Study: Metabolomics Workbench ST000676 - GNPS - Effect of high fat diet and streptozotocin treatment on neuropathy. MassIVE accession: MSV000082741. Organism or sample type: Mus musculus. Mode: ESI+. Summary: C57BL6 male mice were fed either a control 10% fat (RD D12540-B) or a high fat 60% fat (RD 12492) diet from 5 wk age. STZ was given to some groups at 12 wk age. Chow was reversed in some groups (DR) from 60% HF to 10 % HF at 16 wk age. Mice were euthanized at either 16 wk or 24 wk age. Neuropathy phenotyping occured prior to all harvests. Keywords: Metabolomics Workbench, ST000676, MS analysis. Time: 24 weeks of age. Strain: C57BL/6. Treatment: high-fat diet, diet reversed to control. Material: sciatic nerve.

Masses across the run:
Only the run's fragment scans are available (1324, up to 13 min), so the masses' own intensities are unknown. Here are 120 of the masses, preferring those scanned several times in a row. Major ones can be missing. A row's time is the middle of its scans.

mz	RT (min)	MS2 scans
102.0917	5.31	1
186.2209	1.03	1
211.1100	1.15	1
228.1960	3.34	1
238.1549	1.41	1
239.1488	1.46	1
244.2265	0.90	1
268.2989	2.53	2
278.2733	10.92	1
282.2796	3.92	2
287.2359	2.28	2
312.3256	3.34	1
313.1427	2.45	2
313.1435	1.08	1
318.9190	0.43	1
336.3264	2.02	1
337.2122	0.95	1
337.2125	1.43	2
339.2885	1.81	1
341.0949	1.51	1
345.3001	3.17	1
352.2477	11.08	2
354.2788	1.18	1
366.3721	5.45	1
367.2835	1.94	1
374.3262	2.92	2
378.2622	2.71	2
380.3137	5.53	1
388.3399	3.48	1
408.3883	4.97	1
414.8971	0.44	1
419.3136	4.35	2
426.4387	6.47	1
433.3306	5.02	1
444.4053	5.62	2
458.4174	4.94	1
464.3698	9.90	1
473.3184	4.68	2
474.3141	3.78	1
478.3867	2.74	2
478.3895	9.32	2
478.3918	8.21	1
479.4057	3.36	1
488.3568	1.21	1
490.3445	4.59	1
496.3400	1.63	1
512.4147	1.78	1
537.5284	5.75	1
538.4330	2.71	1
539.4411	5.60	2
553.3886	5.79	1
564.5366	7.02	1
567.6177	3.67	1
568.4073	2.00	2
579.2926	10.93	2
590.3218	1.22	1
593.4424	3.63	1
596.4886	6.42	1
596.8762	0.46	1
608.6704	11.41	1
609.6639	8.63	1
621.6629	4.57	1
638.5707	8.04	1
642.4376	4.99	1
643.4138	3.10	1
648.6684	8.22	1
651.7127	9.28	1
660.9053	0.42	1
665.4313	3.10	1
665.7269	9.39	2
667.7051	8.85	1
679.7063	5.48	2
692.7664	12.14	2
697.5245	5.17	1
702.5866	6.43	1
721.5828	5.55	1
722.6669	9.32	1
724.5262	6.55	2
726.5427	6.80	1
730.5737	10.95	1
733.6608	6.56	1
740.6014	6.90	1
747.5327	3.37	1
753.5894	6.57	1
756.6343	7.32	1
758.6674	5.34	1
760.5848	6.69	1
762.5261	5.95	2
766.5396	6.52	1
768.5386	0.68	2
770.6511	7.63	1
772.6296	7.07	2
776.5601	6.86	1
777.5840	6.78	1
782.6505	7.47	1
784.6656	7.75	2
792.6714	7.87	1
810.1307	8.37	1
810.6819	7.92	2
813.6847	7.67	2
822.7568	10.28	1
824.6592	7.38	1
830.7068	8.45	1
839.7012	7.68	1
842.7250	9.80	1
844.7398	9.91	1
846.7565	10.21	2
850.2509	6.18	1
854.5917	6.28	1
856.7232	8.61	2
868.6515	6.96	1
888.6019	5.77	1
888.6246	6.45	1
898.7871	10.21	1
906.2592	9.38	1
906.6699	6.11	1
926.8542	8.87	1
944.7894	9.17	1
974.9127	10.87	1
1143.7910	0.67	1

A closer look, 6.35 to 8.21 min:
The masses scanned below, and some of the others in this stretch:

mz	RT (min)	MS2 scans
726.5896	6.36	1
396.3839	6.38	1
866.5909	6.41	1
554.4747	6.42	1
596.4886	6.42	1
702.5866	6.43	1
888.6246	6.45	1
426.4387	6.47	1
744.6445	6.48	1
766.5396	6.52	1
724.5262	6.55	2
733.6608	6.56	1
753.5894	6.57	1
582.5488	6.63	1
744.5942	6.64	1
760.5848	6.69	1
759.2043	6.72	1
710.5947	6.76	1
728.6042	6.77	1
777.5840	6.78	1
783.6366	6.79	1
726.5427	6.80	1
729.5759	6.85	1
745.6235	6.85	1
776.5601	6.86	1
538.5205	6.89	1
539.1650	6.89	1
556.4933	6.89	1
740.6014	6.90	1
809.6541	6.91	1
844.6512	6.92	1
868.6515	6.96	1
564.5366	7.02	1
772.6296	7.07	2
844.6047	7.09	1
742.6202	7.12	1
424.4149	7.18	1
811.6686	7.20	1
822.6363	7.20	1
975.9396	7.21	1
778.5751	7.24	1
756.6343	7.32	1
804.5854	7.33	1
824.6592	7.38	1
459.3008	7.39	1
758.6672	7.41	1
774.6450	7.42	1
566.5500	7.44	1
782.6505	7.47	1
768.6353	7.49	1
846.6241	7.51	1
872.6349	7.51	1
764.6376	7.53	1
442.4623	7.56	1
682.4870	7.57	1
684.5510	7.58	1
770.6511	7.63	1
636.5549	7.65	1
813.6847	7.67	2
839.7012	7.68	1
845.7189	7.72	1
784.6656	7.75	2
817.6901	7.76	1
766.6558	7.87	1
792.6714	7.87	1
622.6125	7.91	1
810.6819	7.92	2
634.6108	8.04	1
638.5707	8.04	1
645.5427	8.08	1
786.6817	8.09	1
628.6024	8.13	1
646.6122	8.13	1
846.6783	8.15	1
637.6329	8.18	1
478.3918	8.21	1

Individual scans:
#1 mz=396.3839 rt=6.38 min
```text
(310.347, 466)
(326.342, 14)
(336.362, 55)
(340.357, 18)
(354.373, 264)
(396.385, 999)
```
The ion is C25H50NO2+. (p = 0.96).
Peak formulas, by exact mass: 396.385: precursor | 354.373: C23H48NO+ (loss of C2H2O) | 336.362: C23H46N+ (loss of C2H4O2) | 310.347: C21H44N+ (loss of C4H6O2)

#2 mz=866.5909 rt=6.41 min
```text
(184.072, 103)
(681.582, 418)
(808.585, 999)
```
[M+H]+ of PS 42:5, C48H84NO10P. (p = 0.99).
Peak formulas, by exact mass: 808.585: C46H83NO8P+ (loss of C2H2O2) | 184.072: C5H15NO4P+

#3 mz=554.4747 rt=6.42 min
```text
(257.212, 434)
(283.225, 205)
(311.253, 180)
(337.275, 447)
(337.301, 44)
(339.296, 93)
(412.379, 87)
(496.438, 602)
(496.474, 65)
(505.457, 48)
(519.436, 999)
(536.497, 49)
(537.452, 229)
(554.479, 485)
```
The ion is C33H64NO5+. (p = 1.00). Class: Glycerolipids.
Peak formulas, by exact mass: 554.479: precursor | 537.452: C33H61O5+ (loss of NH3) | 519.436: C33H59O4+ (loss of H2O + NH3) | 496.474: C31H62NO3+ (loss of C2H2O2) | 496.438: C30H58NO4+ (loss of C3H6O) | 412.379: C25H50NO3+ | 337.275: C21H37O3+ | 283.225: C17H31O3+ | 257.212: C15H29O3+

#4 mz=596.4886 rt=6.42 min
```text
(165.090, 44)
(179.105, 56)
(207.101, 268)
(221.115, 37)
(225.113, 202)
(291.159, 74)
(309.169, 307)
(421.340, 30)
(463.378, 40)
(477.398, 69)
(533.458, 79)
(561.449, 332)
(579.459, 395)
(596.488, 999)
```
Ion formula probably C35H66NO6+. (p = 0.66).
Peak formulas, by exact mass: 596.488: precursor | 579.459: C35H63O6+ (loss of NH3) | 561.449: C35H61O5+ (loss of H2O + NH3) | 533.458: C34H61O4+ (loss of CH5NO2) | 477.398: C33H51NO+• | 463.378: C29H51O4+ | 309.169: C17H25O5+ | 291.159: C17H23O4+ | 225.113: C12H17O4+ | 207.101: C12H15O3+ | 179.105: C11H15O2+ | 165.090: C10H13O2+

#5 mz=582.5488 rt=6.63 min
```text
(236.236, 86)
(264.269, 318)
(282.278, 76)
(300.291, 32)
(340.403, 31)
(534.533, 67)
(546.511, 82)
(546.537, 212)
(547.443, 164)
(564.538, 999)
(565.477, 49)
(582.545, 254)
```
The ion is C36H72NO4+. A better scan would help confirm this.

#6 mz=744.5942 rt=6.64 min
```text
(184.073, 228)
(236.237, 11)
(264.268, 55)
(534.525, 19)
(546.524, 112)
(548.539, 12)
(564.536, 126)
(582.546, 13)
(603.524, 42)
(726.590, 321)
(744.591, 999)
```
ether phosphatidylcholine; PC O-34:2; C42H82NO7P; [M+H]+.
Peak formulas, by exact mass: 744.591: precursor | 582.546: C36H72NO4+ | 564.536: C36H70NO3+ | 546.524: C36H68NO2+ | 534.525: C35H68NO2+ | 264.268: C18H34N+ | 184.073: C5H15NO4P+

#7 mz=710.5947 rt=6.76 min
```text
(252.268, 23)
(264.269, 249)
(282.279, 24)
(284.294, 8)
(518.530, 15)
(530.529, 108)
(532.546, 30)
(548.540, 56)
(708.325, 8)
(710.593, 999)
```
The ion is C42H80NO7+. (p = 1.00). Class: Sphingolipids.
Peak formulas, by exact mass: 710.593: precursor | 548.540: C36H70NO2+ | 532.546: C36H70NO+ | 530.529: C36H68NO+ | 518.530: C35H68NO+ | 282.279: C18H36NO+ | 264.269: C18H34N+ | 252.268: C17H34N+

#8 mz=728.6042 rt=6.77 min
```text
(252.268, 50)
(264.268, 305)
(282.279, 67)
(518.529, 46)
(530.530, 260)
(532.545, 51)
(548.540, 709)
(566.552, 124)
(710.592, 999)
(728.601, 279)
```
The fragments point to hexosylceramide: HexCer 18:1;O2/18:0, C42H81NO8, [M+H]+.
Peak formulas, by exact mass: 728.601: precursor | 710.592: C42H80NO7+ (loss of H2O) | 566.552: C36H72NO3+ | 548.540: C36H70NO2+ | 532.545: C36H70NO+ | 530.530: C36H68NO+ | 518.529: C35H68NO+ | 282.279: C18H36NO+ | 264.268: C18H34N+ | 252.268: C17H34N+

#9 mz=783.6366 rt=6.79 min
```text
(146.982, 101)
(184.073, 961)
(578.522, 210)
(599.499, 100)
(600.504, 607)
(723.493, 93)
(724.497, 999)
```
The ion is C45H88N2O6P+.

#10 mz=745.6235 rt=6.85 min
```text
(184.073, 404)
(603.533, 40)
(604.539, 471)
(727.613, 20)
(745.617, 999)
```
Lipid: SM 37:1;O2 (C42H85N2O6P, [M+H]+).
Peak formulas, by exact mass: 745.617: precursor | 727.613: C42H84N2O5P+ (loss of H2O) | 604.539: C35H75NO4P+ | 184.073: C5H15NO4P+

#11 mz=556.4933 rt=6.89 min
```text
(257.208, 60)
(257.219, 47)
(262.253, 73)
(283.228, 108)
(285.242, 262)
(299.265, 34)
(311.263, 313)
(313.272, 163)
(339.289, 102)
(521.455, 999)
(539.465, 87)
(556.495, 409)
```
Ion C33H66NO5+, likely [M+NH4]+ of C33H62O5; structure open. (p = 0.99). Class: Glycerolipids.
Peak formulas, by exact mass: 556.495: precursor | 539.465: C33H63O5+ (loss of NH3) | 521.455: C33H61O4+ (loss of H2O + NH3) | 339.289: C21H39O3+ | 313.272: C19H37O3+ | 285.242: C17H33O3+ | 283.228: C17H31O3+ | 262.253: C18H32N+

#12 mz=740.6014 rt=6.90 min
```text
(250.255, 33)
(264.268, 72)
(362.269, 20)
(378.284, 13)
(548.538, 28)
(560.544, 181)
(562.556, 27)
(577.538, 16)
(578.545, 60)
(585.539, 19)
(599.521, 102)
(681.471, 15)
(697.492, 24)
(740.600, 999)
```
Level 3: HexCer 18:1;O2/19:1 | C43H81NO8 | [M+H]+.
Peak formulas, by exact mass: 740.600: precursor | 599.521: C36H71O6+ | 578.545: C41H70O+• | 562.556: C37H72NO2+ | 548.538: C36H70NO2+ | 378.284: C19H40NO6+ | 362.269: C22H36NO3+ | 264.268: C18H34N+

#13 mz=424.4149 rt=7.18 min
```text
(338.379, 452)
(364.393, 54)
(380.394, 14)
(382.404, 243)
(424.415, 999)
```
The ion is C27H54NO2+. (p = 0.98).
Peak formulas, by exact mass: 424.415: precursor | 382.404: C25H52NO+ (loss of C2H2O) | 364.393: C25H50N+ (loss of C2H4O2) | 338.379: C23H48N+ (loss of C4H6O2)

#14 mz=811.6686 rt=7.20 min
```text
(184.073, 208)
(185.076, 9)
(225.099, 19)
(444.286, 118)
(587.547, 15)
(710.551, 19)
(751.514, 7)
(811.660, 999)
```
Level 3: SM 42:3;O2 | C47H91N2O6P | [M+H]+.
Peak formulas, by exact mass: 811.660: precursor | 710.551: C41H77NO6P+ | 225.099: C7H18N2O4P+ | 184.073: C5H15NO4P+

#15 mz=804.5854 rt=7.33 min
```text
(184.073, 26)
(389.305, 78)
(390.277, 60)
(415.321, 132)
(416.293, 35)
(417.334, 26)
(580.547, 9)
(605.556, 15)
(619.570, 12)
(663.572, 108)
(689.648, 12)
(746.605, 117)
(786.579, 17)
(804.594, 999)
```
The ion is C47H83NO7P+. (p = 0.97). Class: Glycerophospholipids.
Peak formulas, by exact mass: 804.594: precursor | 786.579: C47H81NO6P+ (loss of H2O) | 663.572: C45H75O3+ | 605.556: C42H71NO+• | 580.547: C40H70NO+ | 417.334: C27H45O3+ | 415.321: C27H43O3+ | 389.305: C25H41O3+ | 184.073: C5H15NO4P+

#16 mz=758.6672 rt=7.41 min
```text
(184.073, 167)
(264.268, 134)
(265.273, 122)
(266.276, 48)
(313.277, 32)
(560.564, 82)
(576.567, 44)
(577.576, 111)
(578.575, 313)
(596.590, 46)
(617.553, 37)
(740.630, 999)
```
Candidate ion formulas, none certain: C48H88NO5+, score 0.46. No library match.

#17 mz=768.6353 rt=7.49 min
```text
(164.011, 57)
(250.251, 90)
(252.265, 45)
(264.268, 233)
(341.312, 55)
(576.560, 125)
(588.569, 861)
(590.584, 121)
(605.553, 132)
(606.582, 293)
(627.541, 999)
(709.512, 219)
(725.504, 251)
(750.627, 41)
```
Ion C45H86NO8+, likely [M+H]+ of C45H85NO8; structure open. (p = 0.93).
Peak formulas, by exact mass: 750.627: C45H84NO7+ (loss of H2O) | 606.582: C39H76NO3+ | 590.584: C39H76NO2+ | 588.569: C39H74NO2+ | 576.560: C42H72+• | 264.268: C18H34N+ | 250.251: C17H32N+

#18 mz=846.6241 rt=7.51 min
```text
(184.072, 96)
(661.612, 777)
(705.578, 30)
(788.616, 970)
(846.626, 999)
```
Ion C46H89NO10P+, likely [M+H]+ of C46H88NO10P; structure open. (p = 1.00). Class: Glycerophospholipids.
Peak formulas, by exact mass: 846.626: precursor | 788.616: C44H87NO8P+ (loss of C2H2O2) | 661.612: C43H81O4+ | 184.072: C5H15NO4P+

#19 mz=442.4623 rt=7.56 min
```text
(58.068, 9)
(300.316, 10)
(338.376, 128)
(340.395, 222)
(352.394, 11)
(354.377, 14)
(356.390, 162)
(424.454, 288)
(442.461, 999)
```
The ion is C28H60NO2+. (p = 0.96).
Peak formulas, by exact mass: 442.461: precursor | 356.390: C23H50NO+ (loss of C5H10O) | 340.395: C23H50N+ | 338.376: C23H48N+

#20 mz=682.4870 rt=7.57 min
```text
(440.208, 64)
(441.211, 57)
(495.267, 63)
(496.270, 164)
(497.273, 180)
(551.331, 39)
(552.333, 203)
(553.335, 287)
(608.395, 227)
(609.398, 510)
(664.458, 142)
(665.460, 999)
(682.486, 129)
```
Ion formula probably C42H67NO4P+. The selected precursor is its M+2 isotope peak. (p = 0.57)

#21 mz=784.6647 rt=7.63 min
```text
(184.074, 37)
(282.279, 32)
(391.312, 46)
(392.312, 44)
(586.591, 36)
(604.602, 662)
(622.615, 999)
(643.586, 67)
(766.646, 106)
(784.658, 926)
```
Ion C46H90NO8+, likely [M+H]+ of C46H89NO8; structure open. (p = 0.91).
Peak formulas, by exact mass: 784.658: precursor | 643.586: C39H79O6+ | 622.615: C40H80NO3+ | 604.602: C40H78NO2+

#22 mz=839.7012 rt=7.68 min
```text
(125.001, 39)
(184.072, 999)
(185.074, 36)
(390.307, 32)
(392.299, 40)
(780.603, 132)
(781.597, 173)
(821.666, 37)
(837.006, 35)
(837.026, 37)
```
[M+H]+ of SM 44:3;O2, C49H95N2O6P (rule-based lipid annotation).
Peak formulas, by exact mass: 184.072: C5H15NO4P+

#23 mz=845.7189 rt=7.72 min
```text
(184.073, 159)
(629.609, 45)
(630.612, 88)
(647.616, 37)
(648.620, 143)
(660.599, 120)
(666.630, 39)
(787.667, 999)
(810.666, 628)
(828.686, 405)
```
[M+NH4]+ of HexCer 42:1;O3, C48H93NO9. (p = 0.91).
Peak formulas, by exact mass: 828.686: C48H94NO9+ (loss of NH3) | 787.667: C46H91O9+ (loss of C2H6N2) | 648.620: C46H80O+• | 629.609: C39H81O5+

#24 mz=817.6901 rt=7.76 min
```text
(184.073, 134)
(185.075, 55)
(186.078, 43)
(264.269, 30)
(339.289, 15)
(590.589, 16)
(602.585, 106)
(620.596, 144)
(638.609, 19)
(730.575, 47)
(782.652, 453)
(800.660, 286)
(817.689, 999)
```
Ion C46H93N2O9+, likely [M+NH4]+ of C46H89NO9; structure open. (p = 0.83).
Peak formulas, by exact mass: 817.689: precursor | 800.660: C46H90NO9+ (loss of NH3) | 782.652: C46H88NO8+ (loss of H2O + NH3) | 638.609: C40H80NO4+ | 620.596: C40H78NO3+ | 264.269: C18H34N+

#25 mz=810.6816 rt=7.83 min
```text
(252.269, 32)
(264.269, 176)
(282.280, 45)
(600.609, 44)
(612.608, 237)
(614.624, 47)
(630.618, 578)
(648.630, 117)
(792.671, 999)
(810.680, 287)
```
The ion is C48H92NO8+. (p = 1.00). Class: Sphingolipids.
Peak formulas, by exact mass: 810.680: precursor | 792.671: C48H90NO7+ (loss of H2O) | 648.630: C42H82NO3+ | 630.618: C42H80NO2+ | 614.624: C42H80NO+ | 612.608: C42H78NO+ | 600.609: C41H78NO+ | 282.280: C18H36NO+ | 264.269: C18H34N+

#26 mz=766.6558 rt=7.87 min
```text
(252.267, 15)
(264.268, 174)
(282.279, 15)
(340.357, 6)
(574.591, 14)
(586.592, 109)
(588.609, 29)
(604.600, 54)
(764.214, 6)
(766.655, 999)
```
The ion is C46H88NO7+. (p = 0.96).
Peak formulas, by exact mass: 766.655: precursor | 604.600: C40H78NO2+ | 588.609: C40H78NO+ | 586.592: C40H76NO+ | 574.591: C39H76NO+ | 282.279: C18H36NO+ | 264.268: C18H34N+ | 252.267: C17H34N+

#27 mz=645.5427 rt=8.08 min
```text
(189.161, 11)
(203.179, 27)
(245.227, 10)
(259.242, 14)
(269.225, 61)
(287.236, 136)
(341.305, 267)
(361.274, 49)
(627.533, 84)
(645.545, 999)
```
The ion is C41H73O5+. (p = 0.99). Class: Glycerolipids.
Peak formulas, by exact mass: 645.545: precursor | 627.533: C41H71O4+ (loss of H2O) | 361.274: C23H37O3+ | 341.305: C21H41O3+ | 287.236: C20H31O+ | 269.225: C20H29+ | 259.242: C19H31+ | 203.179: C15H23+

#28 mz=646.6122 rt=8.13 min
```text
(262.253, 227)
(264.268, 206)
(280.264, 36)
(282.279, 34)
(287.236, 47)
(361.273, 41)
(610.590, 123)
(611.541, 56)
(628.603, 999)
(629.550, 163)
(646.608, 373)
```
The ion is C42H80NO3+. (p = 0.99). Class: Sphingolipids.
Peak formulas, by exact mass: 646.608: precursor | 628.603: C42H78NO2+ (loss of H2O) | 610.590: C42H76NO+ (loss of 2 H2O) | 287.236: C20H31O+ | 264.268: C18H34N+ | 262.253: C18H32N+

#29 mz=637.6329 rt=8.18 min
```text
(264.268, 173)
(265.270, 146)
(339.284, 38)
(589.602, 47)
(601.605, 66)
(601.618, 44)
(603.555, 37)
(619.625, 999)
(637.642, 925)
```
Likely the lipid Cer 41:1;O2 (C41H81NO3, [M+H]+). The selected precursor is its M+1 isotope peak. (p = 0.83)

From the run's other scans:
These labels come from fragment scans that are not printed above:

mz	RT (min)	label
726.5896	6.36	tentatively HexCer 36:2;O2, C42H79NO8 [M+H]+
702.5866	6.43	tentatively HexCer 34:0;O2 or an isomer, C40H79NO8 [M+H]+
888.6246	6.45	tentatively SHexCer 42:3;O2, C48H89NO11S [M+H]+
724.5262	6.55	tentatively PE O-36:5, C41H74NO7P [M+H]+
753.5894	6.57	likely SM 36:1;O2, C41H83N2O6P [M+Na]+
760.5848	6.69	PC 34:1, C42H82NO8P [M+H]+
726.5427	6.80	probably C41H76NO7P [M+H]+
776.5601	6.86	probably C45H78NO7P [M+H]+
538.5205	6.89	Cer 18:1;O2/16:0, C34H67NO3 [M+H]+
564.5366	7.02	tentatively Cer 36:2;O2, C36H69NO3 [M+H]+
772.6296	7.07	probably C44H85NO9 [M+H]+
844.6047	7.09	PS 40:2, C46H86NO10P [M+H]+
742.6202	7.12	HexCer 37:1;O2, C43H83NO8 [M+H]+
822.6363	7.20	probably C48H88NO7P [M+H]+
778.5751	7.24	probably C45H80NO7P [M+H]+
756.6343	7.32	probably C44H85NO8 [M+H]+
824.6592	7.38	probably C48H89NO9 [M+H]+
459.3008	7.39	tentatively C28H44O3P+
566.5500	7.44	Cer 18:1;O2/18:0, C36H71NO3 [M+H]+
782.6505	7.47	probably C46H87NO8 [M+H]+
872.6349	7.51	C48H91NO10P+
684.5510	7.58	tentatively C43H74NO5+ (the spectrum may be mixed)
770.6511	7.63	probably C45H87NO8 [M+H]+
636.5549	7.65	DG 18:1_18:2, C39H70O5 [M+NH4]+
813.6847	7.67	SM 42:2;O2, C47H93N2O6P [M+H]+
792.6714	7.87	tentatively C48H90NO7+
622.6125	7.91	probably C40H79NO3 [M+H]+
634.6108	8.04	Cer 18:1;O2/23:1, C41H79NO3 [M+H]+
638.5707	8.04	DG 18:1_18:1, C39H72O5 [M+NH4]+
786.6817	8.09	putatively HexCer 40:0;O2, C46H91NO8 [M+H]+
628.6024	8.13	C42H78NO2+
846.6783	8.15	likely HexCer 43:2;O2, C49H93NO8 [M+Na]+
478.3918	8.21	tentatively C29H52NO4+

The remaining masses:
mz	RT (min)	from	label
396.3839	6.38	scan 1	C25H50NO2+
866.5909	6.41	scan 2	PS 42:5, C48H84NO10P [M+H]+
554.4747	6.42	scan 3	C33H64NO5+
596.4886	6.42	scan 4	tentatively C35H66NO6+
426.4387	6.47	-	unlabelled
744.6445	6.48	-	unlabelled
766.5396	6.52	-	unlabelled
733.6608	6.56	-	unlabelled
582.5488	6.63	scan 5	probably C36H72NO4+
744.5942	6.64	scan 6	PC O-34:2, C42H82NO7P [M+H]+
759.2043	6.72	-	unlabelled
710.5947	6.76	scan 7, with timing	probably [M+H-H2O]+ of the molecule that gives 728.6042 (HexCer 18:1;O2/18:0)
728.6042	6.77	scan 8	HexCer 18:1;O2/18:0, C42H81NO8 [M+H]+
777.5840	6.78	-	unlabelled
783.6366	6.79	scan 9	probably C45H88N2O6P+
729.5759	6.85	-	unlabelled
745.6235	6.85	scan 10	SM 37:1;O2, C42H85N2O6P [M+H]+
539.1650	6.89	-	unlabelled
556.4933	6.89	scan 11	probably C33H62O5 [M+NH4]+
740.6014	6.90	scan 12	HexCer 18:1;O2/19:1, C43H81NO8 [M+H]+
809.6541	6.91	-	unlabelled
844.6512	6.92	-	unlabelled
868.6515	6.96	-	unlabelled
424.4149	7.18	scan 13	C27H54NO2+
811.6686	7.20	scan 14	SM 42:3;O2, C47H91N2O6P [M+H]+
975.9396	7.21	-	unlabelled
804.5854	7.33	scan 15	C47H83NO7P+
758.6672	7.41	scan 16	unlabelled
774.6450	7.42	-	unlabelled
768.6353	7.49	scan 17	probably C45H85NO8 [M+H]+
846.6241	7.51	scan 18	probably C46H88NO10P [M+H]+
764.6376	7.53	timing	probably [M+H-H2O]+ of the molecule that gives 782.6505 (C46H87NO8)
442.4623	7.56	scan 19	C28H60NO2+
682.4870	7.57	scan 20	perhaps an isotope peak of C42H67NO4P+
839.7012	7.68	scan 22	SM 44:3;O2, C49H95N2O6P [M+H]+
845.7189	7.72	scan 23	HexCer 42:1;O3, C48H93NO9 [M+NH4]+
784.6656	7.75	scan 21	probably C46H89NO8 [M+H]+
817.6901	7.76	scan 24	probably C46H89NO9 [M+NH4]+
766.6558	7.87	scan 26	C46H88NO7+
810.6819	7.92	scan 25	C48H92NO8+
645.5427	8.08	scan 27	C41H73O5+
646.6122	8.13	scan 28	C42H80NO3+
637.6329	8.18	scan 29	perhaps an isotope peak of C41H82NO3+

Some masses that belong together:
- At 6.77 min, 2 masses probably come from one molecule, HexCer 18:1;O2/18:0 (C42H81NO8): 728.6042 [M+H]+ and 710.5947 [M+H-H2O]+.
- At 7.47 min, 2 masses probably come from one molecule, C46H87NO8: 782.6505 [M+H]+ and 764.6376 [M+H-H2O]+.